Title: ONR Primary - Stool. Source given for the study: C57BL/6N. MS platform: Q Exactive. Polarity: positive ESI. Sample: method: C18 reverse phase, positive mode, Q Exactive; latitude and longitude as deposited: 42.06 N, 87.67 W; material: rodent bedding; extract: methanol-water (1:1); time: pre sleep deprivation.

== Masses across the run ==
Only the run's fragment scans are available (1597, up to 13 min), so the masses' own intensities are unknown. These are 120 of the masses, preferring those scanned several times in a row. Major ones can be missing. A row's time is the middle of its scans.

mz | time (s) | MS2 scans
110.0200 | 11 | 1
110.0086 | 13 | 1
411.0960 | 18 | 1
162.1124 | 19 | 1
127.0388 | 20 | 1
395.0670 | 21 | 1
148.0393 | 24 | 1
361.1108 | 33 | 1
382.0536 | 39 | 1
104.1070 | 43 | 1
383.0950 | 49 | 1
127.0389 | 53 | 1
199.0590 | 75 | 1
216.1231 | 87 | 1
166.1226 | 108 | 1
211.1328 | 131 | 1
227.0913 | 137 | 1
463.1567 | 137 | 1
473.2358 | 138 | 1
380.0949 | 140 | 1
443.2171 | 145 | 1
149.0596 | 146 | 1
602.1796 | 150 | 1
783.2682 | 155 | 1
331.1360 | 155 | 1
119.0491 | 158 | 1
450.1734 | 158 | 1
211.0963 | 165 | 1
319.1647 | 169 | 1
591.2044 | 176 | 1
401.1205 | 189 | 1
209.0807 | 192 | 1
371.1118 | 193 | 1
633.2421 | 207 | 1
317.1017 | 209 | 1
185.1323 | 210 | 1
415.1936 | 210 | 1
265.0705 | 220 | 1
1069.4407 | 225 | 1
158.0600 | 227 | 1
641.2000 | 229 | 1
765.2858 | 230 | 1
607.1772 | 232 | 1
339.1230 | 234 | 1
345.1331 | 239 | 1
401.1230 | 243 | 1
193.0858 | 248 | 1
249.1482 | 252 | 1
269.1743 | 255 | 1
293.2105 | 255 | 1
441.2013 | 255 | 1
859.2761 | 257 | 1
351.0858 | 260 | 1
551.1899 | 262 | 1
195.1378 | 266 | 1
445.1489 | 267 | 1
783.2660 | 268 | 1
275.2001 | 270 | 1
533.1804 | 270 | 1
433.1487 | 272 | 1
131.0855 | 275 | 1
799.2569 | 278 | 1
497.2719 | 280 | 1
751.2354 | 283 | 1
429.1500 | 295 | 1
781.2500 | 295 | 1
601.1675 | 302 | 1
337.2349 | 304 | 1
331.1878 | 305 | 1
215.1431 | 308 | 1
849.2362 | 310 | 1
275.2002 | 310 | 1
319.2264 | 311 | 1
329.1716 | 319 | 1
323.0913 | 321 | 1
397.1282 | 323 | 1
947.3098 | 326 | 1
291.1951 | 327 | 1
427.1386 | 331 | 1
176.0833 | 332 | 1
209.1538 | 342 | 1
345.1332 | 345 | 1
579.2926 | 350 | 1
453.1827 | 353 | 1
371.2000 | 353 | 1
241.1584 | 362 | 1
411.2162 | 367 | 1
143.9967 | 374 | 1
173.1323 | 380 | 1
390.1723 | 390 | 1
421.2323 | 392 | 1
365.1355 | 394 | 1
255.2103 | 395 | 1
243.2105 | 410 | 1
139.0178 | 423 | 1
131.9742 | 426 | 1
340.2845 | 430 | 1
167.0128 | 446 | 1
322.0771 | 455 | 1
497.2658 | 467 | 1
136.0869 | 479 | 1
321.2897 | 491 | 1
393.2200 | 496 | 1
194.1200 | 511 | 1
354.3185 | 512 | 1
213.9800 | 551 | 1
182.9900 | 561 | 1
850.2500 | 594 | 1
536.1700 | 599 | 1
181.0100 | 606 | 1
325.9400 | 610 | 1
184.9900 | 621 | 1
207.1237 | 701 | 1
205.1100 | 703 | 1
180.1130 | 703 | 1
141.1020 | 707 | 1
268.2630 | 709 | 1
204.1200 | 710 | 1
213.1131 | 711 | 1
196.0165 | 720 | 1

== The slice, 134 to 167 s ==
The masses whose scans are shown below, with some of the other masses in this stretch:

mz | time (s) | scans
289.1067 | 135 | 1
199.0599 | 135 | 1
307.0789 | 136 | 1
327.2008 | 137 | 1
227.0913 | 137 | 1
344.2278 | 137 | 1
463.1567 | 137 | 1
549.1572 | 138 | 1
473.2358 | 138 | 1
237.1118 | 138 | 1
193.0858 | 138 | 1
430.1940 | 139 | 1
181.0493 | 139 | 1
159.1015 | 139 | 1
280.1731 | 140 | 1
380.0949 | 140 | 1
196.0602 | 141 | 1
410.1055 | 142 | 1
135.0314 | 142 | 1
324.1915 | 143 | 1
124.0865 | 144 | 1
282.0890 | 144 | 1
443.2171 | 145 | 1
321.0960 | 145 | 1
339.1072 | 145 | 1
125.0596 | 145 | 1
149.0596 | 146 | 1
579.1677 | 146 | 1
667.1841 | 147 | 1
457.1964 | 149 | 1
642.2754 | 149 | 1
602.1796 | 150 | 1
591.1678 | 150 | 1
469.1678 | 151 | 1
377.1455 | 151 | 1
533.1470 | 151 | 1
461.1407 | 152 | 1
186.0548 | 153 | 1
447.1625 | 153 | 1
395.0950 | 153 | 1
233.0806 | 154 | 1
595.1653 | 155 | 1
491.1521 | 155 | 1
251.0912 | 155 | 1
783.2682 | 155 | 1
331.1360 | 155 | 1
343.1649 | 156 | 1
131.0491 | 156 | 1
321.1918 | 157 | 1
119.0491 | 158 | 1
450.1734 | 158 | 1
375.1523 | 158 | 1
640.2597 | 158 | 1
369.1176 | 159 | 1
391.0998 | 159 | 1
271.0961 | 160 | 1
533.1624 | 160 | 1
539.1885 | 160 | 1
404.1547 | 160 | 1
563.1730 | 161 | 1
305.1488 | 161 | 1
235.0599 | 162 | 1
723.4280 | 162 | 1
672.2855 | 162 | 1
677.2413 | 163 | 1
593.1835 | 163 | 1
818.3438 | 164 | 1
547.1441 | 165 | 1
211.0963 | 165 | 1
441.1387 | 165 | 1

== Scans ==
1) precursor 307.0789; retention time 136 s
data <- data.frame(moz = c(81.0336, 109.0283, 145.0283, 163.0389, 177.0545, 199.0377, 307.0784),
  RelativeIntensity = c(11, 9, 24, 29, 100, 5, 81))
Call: Best ion formula, uncertain: C13H16NaO7+. This ion alone may not settle the call.
Assigned peaks: 81.0336: C5H5O+ | 109.0283: C6H5O2+ | 145.0283: C9H5O2+ | 163.0389: C9H7O3+ | 177.0545: C10H9O3+ | 307.0784: precursor

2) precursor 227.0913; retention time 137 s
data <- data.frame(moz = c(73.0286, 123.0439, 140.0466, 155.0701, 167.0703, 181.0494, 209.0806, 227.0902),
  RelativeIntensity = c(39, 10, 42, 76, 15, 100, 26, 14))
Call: Composition C11H15O5+; not identified further. Likely class: Organooxygen compounds.
Assigned peaks: 73.0286: C3H5O2+ | 123.0439: C7H7O2+ | 140.0466: C7H8O3+• | 155.0701: C8H11O3+ (C3H4O2 lost) | 167.0703: C9H11O3+ (C2H4O2 lost) | 181.0494: C9H9O4+ (C2H6O lost) | 209.0806: C11H13O4+ (H2O lost) | 227.0902: precursor

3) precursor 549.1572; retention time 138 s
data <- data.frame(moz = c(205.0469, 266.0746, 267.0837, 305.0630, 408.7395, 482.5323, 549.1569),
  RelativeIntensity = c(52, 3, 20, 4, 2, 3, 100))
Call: C24H30NaO13+; most likely C24H30O13 as [M+Na]+. No structure assigned.
Assigned peaks: 205.0469: C9H10NaO4+ | 267.0837: C11H16NaO6+ | 305.0630: C13H14NaO7+ | 549.1569: precursor
Chance of each structure for C24H30O13 [M+Na]+: COc1cc(C(O)C(O)CO)cc(OC)c1OC1OC(COC(=O)c2ccc(O)cc2)C(O)C(O)C1O (in silico) (0.18) | other (0.82)

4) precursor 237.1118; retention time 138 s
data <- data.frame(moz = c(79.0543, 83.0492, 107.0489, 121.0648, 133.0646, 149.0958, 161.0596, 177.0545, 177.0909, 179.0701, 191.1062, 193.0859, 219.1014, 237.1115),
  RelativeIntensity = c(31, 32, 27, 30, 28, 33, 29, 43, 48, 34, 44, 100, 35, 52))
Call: C13H17O4+ fits the precursor's mass; [M+H]+ of C13H16O4. Structure not assigned.
Assigned peaks: 79.0543: C6H7+ | 83.0492: C5H7O+ | 107.0489: C7H7O+ | 121.0648: C8H9O+ | 133.0646: C9H9O+ | 149.0958: C10H13O+ (C3H4O3 lost) | 161.0596: C10H9O2+ (C3H8O2 lost) | 177.0545: C10H9O3+ (C3H8O lost) | 177.0909: C11H13O2+ (C2H4O2 lost) | 179.0701: C10H11O3+ (C3H6O lost) | 191.1062: C12H15O2+ (CH2O2 lost) | 193.0859: C11H13O3+ (C2H4O lost) | 219.1014: C13H15O3+ (H2O lost) | 237.1115: precursor

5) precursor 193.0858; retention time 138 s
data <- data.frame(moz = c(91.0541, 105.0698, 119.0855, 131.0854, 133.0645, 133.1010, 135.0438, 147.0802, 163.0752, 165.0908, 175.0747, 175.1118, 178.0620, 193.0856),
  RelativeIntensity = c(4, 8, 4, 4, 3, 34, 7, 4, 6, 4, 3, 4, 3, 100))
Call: Composition C11H13O3+; not identified further.
Assigned peaks: 91.0541: C7H7+ | 105.0698: C8H9+ (C3H4O3 lost) | 119.0855: C9H11+ (C2H2O3 lost) | 131.0854: C10H11+ (CH2O3 lost) | 133.0645: C9H9O+ (C2H4O2 lost) | 135.0438: C8H7O2+ (C3H6O lost) | 147.0802: C10H11O+ (CH2O2 lost) | 163.0752: C10H11O2+ (CH2O lost) | 165.0908: C10H13O2+ (CO lost) | 175.0747: C11H11O2+ (H2O lost) | 193.0856: precursor

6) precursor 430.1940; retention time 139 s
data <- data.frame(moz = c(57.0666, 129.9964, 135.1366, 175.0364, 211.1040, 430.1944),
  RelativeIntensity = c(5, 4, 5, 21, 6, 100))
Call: C20H29N3NaO6+; most likely C20H29N3O6 as [M+Na]+. No structure assigned. This ion alone may not settle the call.
Assigned peaks: 175.0364: C8H8NaO3+ | 430.1944: precursor

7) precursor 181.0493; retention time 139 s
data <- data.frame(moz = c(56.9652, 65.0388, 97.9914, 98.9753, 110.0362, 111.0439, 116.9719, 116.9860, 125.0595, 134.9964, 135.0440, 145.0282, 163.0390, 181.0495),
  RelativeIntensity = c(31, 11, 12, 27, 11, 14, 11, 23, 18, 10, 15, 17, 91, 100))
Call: Composition C9H9O4+; not identified further. Possibly formed in the source.
Assigned peaks: 65.0388: C5H5+ | 110.0362: C6H6O2+• | 111.0439: C6H7O2+ (C3H2O2 lost) | 125.0595: C7H9O2+ (C2O2 lost) | 135.0440: C8H7O2+ (CH2O2 lost) | 145.0282: C9H5O2+ (2 H2O lost) | 163.0390: C9H7O3+ (H2O lost) | 181.0495: precursor

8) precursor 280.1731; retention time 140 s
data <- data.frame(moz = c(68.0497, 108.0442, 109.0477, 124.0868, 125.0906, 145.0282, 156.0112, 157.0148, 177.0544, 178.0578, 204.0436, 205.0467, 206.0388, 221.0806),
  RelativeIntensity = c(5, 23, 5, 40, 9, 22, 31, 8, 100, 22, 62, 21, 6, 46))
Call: Best ion formula, uncertain: C15H23N2O3+. The selected precursor is its M+1 isotope peak.

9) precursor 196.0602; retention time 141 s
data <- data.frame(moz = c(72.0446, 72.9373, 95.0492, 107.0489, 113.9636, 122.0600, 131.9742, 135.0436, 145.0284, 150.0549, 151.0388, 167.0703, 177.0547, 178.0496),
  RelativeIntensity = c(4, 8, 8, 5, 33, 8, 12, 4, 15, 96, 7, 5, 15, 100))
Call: [M+H]+ of C9H9NO4; best candidate, uncertain: 2-Hydroxy-7-methoxy-2H-1,4-benzoxazin-3(4H)-one, COc1ccc2c(c1)OC(O)C(=O)N2.
Assigned peaks: 72.0446: C3H6NO+ | 95.0492: C6H7O+ | 107.0489: C7H7O+ (C2H3NO3 lost) | 122.0600: C7H8NO+ (C2H2O3 lost) | 135.0436: C8H7O2+ (CH3NO2 lost) | 150.0549: C8H8NO2+ (CH2O2 lost) | 151.0388: C8H7O3+ (CH3NO lost) | 178.0496: C9H8NO3+ (H2O lost)
Chance of each structure for C9H9NO4 [M+H]+: 2-Hydroxy-7-methoxy-2H-1,4-benzoxazin-3(4H)-one, COc1ccc2c(c1)OC(O)C(=O)N2 (0.53) | other (0.47)

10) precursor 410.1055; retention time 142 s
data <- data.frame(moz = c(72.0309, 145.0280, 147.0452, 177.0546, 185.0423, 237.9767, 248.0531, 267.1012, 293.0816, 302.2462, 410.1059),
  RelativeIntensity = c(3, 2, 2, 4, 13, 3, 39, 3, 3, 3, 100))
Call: C16H21NNaO10+; most likely C16H21NO10 as [M+Na]+. No structure assigned. This scan alone may not settle the call.
Assigned peaks: 145.0280: C9H5O2+ | 177.0546: C10H9O3+ | 185.0423: C6H10NaO5+ | 248.0531: C10H11NNaO5+ | 410.1059: precursor
Chance of each structure for C16H21NO10 [M+Na]+: COc1ccc2c(c1OC)OC(OC1OC(CO)C(O)C(O)C1O)C(=O)N2 (0.38) | CON1C(=O)C(OC2OC(CO)C(O)C(O)C2O)Oc2cc(CO)ccc21 (0.03) | other (0.59)

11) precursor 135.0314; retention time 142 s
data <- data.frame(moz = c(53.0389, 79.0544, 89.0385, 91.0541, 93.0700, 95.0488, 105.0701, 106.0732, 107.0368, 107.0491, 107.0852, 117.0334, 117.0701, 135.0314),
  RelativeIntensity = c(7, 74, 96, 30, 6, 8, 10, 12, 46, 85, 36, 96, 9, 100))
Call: Mass differences fit CO to 107.0368. By mass alone: 89.0385 C7H5+, 53.0389 C4H5+. No confident formula. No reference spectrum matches.

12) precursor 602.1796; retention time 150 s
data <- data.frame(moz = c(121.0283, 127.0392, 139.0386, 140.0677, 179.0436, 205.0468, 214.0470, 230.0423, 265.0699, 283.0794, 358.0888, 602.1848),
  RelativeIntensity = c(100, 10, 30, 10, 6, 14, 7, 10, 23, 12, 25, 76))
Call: By mass alone: 139.0386 C7H7O3+, 127.0392 C6H7O3+. No confident formula. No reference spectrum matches.

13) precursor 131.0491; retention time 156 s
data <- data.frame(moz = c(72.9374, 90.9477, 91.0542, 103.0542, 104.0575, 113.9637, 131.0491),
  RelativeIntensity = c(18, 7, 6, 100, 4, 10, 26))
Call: Composition C9H7O+; not identified further. Possibly formed in the source.
Assigned peaks: 103.0542: C8H7+ (CO lost) | 131.0491: precursor

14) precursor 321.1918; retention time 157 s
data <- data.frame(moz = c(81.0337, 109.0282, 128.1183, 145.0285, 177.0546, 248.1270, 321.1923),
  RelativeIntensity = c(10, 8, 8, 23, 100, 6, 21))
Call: C16H25N4O3+; most likely C16H24N4O3 as [M+H]+. No structure assigned. Likely class: Cinnamic acids and derivatives.
Assigned peaks: 81.0337: C5H5O+ | 109.0282: C6H5O2+ | 128.1183: C6H14N3+ | 145.0285: C9H5O2+ | 177.0546: C10H9O3+ | 321.1923: precursor
Chance of each structure for C16H24N4O3 [M+H]+: CN=C(N)NCCCCNC(=O)C=Cc1ccc(O)c(OC)c1 (in silico) (0.20) | other (0.80)

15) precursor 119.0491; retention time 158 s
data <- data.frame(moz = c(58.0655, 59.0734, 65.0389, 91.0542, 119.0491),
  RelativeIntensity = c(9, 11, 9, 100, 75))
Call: Composition C8H7O+; not identified further. Possibly formed in the source.
Assigned peaks: 65.0389: C5H5+ (C3H2O lost) | 91.0542: C7H7+ (CO lost) | 119.0491: precursor

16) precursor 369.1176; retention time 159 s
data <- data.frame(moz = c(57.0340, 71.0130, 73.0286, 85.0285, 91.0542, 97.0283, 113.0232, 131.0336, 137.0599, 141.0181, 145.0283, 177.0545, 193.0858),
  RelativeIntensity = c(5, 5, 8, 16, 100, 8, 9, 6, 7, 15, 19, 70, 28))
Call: C17H21O9+; most likely C17H20O9 as [M+H]+. No structure assigned.
Assigned peaks: 57.0340: C3H5O+ | 71.0130: C3H3O2+ | 73.0286: C3H5O2+ | 85.0285: C4H5O2+ | 91.0542: C7H7+ | 97.0283: C5H5O2+ | 113.0232: C5H5O3+ | 131.0336: C5H7O4+ | 137.0599: C8H9O2+ | 141.0181: C6H5O4+ | 145.0283: C9H5O2+ | 177.0545: C10H9O3+ | 193.0858: C11H13O3+
Chance of each structure for C17H20O9 [M+H]+: 3-O-Feruloylquinic acid, COc1cc(C=CC(=O)OC2CC(O)(C(=O)O)CC(O)C2O)ccc1O (0.05) | 4-Feruloylquinic acid, COc1cc(C=CC(=O)OC2C(O)CC(O)(C(=O)O)CC2O)ccc1O (0.05) | other (0.90)

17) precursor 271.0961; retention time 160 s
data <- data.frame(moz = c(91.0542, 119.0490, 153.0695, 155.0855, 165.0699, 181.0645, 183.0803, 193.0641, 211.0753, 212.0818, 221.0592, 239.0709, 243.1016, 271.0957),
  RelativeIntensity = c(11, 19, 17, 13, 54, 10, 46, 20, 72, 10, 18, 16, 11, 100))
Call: [M+H]+ of C16H14O4; a weak lead is COc1cc(C=Cc2ccc(O)c(C=O)c2)ccc1O or something close to it. Likely class: Stilbenes.
Assigned peaks: 91.0542: C7H7+ | 119.0490: C8H7O+ | 153.0695: C12H9+ | 155.0855: C12H11+ | 165.0699: C13H9+ | 181.0645: C13H9O+ (C3H6O3 lost) | 183.0803: C13H11O+ (C3H4O3 lost) | 193.0641: C14H9O+ (C2H6O3 lost) | 211.0753: C14H11O2+ (C2H4O2 lost) | 221.0592: C15H9O2+ | 239.0709: C15H11O3+ (CH4O lost) | 243.1016: C15H15O3+ (CO lost) | 271.0957: precursor
Chance of each structure for C16H14O4 [M+H]+: COc1cc(C=Cc2ccc(O)c(C=O)c2)ccc1O (0.12) | COc1cc(C=Cc2ccc(O)cc2)cc(C=O)c1O (in silico) (0.05) | other (0.83)

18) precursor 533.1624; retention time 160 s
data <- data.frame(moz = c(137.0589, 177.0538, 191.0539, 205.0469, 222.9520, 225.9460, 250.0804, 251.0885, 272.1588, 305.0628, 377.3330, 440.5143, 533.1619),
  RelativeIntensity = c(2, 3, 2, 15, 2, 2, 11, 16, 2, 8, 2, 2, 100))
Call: C24H30NaO12+; most likely C24H30O12 as [M+Na]+. No structure assigned.
Assigned peaks: 137.0589: C8H9O2+ | 177.0538: C10H9O3+ | 205.0469: C9H10NaO4+ | 250.0804: C11H15NaO5+• | 251.0885: C11H16NaO5+ | 305.0628: C13H14NaO7+ | 533.1619: precursor

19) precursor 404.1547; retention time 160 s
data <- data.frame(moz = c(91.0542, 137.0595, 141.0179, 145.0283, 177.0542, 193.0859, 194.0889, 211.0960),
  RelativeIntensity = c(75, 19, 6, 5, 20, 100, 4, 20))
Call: C17H26NO10+; most likely C17H22O10 as [M+NH4]+. No structure assigned. Likely class: Organooxygen compounds.
Assigned peaks: 91.0542: C7H7+ | 137.0595: C8H9O2+ | 141.0179: C6H5O4+ | 145.0283: C9H5O2+ | 177.0542: C10H9O3+ | 193.0859: C11H13O3+ | 211.0960: C11H15O4+
Chance of each structure for C17H22O10 [M+NH4]+: O=C(Cc1ccccc1)OCC(CO)OC1OC(C(=O)O)C(O)C(O)C1O (in silico) (0.07) | O=C(Cc1ccccc1)OCC(O)COC1OC(C(=O)O)C(O)C(O)C1O (in silico) (0.04) | other (0.89)

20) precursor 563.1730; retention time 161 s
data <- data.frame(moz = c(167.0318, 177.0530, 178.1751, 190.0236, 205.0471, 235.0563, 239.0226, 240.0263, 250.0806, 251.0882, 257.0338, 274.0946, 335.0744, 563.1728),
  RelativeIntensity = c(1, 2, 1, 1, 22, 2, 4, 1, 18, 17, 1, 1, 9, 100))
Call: C25H32NaO13+; most likely C25H32O13 as [M+Na]+. No structure assigned.
Assigned peaks: 167.0318: C6H8NaO4+ | 177.0530: C8H10NaO3+ | 205.0471: C9H10NaO4+ | 250.0806: C11H15NaO5+• | 251.0882: C11H16NaO5+ | 335.0744: C14H16NaO8+ | 563.1728: precursor

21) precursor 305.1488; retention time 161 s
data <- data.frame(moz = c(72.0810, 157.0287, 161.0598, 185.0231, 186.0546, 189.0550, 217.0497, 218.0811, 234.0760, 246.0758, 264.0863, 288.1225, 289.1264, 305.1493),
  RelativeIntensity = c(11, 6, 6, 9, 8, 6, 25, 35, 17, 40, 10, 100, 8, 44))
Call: C16H21N2O4+; most likely C16H20N2O4 as [M+H]+. No structure assigned. Likely class: Phenols.
Assigned peaks: 72.0810: C4H10N+ | 161.0598: C10H9O2+ | 186.0546: C11H8NO2+ | 189.0550: C11H9O3+ | 217.0497: C12H9O4+ (C4H12N2 lost) | 218.0811: C12H12NO3+ (C4H9NO lost) | 234.0760: C12H12NO4+ (C4H9N lost) | 246.0758: C13H12NO4+ (C3H9N lost) | 288.1225: C16H18NO4+ (NH3 lost) | 305.1493: precursor
Chance of each structure for C16H20N2O4 [M+H]+: COc1cc(C=C2CC(=O)N(CCCCN)C2=O)ccc1O (in silico) (0.12) | other (0.88)

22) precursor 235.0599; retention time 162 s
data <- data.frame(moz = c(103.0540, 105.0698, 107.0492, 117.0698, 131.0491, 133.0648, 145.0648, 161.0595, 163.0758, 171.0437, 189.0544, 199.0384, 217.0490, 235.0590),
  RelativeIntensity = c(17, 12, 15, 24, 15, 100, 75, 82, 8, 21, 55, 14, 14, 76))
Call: C12H11O5+; most likely C12H10O5 as [M+H]+. No structure assigned.
Assigned peaks: 103.0540: C8H7+ | 105.0698: C8H9+ | 107.0492: C7H7O+ | 117.0698: C9H9+ | 131.0491: C9H7O+ | 133.0648: C9H9O+ | 145.0648: C10H9O+ (C2H2O4 lost) | 161.0595: C10H9O2+ (C2H2O3 lost) | 163.0758: C10H11O2+ (C2O3 lost) | 171.0437: C11H7O2+ (CH2O2 + H2O lost) | 189.0544: C11H9O3+ (CH2O2 lost) | 199.0384: C12H7O3+ (2 H2O lost) | 217.0490: C12H9O4+ (H2O lost) | 235.0590: precursor

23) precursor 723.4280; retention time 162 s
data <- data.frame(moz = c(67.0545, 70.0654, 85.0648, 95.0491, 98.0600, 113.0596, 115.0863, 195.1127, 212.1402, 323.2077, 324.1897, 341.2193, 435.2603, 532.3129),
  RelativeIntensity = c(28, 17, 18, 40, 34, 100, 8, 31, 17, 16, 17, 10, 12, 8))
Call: C35H59N6O10+; most likely C35H58N6O10 as [M+H]+. No structure assigned. Likely class: Carboxylic acids and derivatives.
Assigned peaks: 67.0545: C5H7+ | 70.0654: C4H8N+ | 85.0648: C5H9O+ | 95.0491: C6H7O+ | 98.0600: C5H8NO+ | 113.0596: C6H9O2+ | 115.0863: C5H11N2O+ | 195.1127: C10H15N2O2+ | 323.2077: C16H27N4O3+

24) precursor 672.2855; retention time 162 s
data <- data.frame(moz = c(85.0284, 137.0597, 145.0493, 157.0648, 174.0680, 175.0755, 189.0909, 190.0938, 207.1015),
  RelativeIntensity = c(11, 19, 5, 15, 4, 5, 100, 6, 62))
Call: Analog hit: Clemastanin B | COc1cc(CC2COC(c3ccc(OC4OC(CO)C(O)C(O)C4O)c(OC)c3)C2CO)ccc1OC1OC(CO)C(O)C(O)C1O | [M+NH4]+ | delta -30.0106 | -CH2O. Ion C31H46NO15+, neutral C31H42O15. Treat the relationship as a lead only.
Assigned peaks: 85.0284: C4H5O2+ | 137.0597: C8H9O2+ | 145.0493: C6H9O4+ | 157.0648: C11H9O+ | 175.0755: C11H11O2+ | 189.0909: C12H13O2+ | 207.1015: C12H15O3+

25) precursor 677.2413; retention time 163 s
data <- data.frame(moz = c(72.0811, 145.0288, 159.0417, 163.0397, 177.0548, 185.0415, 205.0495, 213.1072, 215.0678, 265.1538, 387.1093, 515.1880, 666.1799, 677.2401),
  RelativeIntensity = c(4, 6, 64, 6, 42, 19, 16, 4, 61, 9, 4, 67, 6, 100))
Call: Appears at about the same time as scan 24, and together they fit one molecule, C31H42O15, as [M+NH4]+ there and [M+Na]+ here. That would make the ion C31H42NaO15+.
Assigned peaks: 145.0288: C9H5O2+ | 159.0417: C8H8NaO2+ | 163.0397: C9H7O3+ | 177.0548: C10H9O3+ | 185.0415: C6H10NaO5+ | 205.0495: C11H9O4+ | 215.0678: C11H12NaO3+ | 387.1093: C11H24NaO13+ | 515.1880: C25H32NaO10+ | 677.2401: precursor

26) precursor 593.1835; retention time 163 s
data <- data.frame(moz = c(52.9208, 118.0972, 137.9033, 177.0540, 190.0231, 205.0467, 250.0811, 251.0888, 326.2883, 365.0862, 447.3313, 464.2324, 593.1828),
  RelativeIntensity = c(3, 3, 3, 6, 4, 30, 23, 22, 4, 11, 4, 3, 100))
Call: C26H34NaO14+; most likely C26H34O14 as [M+Na]+. No structure assigned. Likely class: Tannins.
Assigned peaks: 177.0540: C10H9O3+ | 190.0231: C8H7NaO4+• | 205.0467: C9H10NaO4+ | 250.0811: C11H15NaO5+• | 251.0888: C11H16NaO5+ | 365.0862: C17H17O9+ | 593.1828: precursor

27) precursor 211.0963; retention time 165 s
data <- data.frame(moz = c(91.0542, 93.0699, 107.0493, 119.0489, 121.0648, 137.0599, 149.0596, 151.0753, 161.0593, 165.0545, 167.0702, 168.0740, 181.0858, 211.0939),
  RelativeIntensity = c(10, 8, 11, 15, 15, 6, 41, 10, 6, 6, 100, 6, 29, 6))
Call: Composition C11H15O4+; not identified further. This scan alone may not settle the call.
Assigned peaks: 91.0542: C7H7+ | 93.0699: C7H9+ | 107.0493: C7H7O+ | 119.0489: C8H7O+ (C3H8O3 lost) | 121.0648: C8H9O+ (C3H6O3 lost) | 137.0599: C8H9O2+ (C3H6O2 lost) | 149.0596: C9H9O2+ (C2H6O2 lost) | 151.0753: C9H11O2+ (C2H4O2 lost) | 161.0593: C10H9O2+ | 165.0545: C9H9O3+ (C2H6O lost) | 167.0702: C9H11O3+ (C2H4O lost) | 181.0858: C10H13O3+ (CH2O lost) | 211.0939: precursor

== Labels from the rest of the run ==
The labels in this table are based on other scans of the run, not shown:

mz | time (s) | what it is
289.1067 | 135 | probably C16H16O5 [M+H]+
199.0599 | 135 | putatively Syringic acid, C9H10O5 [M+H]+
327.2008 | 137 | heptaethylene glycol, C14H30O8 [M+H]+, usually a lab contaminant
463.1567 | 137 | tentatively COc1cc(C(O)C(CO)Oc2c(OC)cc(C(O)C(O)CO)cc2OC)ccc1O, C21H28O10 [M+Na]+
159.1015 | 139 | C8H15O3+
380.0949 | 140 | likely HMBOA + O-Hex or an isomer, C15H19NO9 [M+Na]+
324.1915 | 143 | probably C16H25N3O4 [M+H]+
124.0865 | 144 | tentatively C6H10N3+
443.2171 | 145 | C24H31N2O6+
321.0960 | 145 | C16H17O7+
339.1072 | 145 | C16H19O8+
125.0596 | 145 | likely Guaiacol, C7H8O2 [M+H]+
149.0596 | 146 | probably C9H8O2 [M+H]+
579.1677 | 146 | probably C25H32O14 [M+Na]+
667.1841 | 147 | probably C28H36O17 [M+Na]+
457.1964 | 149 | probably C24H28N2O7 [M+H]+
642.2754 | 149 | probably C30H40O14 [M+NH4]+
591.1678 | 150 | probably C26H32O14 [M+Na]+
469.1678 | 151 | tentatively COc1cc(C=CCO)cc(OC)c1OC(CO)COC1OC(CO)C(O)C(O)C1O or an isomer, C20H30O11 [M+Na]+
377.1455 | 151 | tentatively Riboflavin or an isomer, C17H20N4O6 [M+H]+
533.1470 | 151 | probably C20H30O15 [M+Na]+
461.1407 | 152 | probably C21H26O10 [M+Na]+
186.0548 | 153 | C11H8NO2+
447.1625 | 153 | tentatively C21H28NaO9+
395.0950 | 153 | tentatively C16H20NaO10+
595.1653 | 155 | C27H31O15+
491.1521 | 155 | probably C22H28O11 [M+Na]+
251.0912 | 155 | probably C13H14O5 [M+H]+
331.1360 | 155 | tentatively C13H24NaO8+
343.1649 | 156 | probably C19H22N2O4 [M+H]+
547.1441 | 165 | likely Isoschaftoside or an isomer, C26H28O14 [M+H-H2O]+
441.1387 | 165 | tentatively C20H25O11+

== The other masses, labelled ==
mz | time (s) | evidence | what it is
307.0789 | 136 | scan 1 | tentatively C13H16NaO7+
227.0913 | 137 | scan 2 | C11H15O5+
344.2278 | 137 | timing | probably [M+NH4]+ of the molecule that gives 327.2008 (heptaethylene glycol), usually a lab contaminant
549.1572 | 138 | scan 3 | probably C24H30O13 [M+Na]+
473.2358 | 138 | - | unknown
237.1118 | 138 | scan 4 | probably C13H16O4 [M+H]+
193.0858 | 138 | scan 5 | C11H13O3+
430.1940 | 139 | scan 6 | probably C20H29N3O6 [M+Na]+
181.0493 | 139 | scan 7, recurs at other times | C9H9O4+ (perhaps background, or a peak's tail)
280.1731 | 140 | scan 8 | perhaps an isotope peak of C15H23N2O3+
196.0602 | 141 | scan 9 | tentatively 2-Hydroxy-7-methoxy-2H-1,4-benzoxazin-3(4H)-one, C9H9NO4 [M+H]+
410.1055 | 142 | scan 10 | probably C16H21NO10 [M+Na]+
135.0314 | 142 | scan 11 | unknown
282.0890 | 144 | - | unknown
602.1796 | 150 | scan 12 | unknown
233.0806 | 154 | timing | probably [M+H-H2O]+ of the molecule that gives 251.0912 (C13H14O5)
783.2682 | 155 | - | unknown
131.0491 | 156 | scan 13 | C9H7O+
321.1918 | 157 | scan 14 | probably C16H24N4O3 [M+H]+
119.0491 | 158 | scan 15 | C8H7O+
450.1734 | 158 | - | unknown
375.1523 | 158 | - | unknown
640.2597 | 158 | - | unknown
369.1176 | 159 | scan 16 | probably C17H20O9 [M+H]+
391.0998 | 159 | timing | probably [M+Na]+ of the molecule that gives 369.1176 (C17H20O9)
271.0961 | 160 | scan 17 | tentatively COc1cc(C=Cc2ccc(O)c(C=O)c2)ccc1O or an isomer, C16H14O4 [M+H]+
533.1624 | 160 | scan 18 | probably C24H30O12 [M+Na]+
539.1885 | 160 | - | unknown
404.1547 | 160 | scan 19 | probably C17H22O10 [M+NH4]+
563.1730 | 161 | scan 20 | probably C25H32O13 [M+Na]+
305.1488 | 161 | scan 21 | probably C16H20N2O4 [M+H]+
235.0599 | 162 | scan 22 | probably C12H10O5 [M+H]+
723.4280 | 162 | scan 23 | probably C35H58N6O10 [M+H]+
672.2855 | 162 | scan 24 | probably C31H42O15 [M+NH4]+
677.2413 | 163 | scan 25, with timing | probably [M+Na]+ of the molecule that gives 672.2855 (C31H42O15)
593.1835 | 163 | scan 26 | probably C26H34O14 [M+Na]+
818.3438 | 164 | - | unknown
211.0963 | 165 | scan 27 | probably C11H15O4+

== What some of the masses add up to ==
- At 137 s, 2 masses probably come from one molecule, heptaethylene glycol (C14H30O8), usually a lab contaminant: 327.2008 [M+H]+ and 344.2278 [M+NH4]+.
- At 155 s, 2 masses probably come from one molecule, C13H14O5: 251.0912 [M+H]+ and 233.0806 [M+H-H2O]+.
- At 159 s, 2 masses probably come from one molecule, C17H20O9: 369.1176 [M+H]+ and 391.0998 [M+Na]+.
- At 162 s, 2 masses probably come from one molecule, C31H42O15: 672.2855 [M+NH4]+ and 677.2413 [M+Na]+.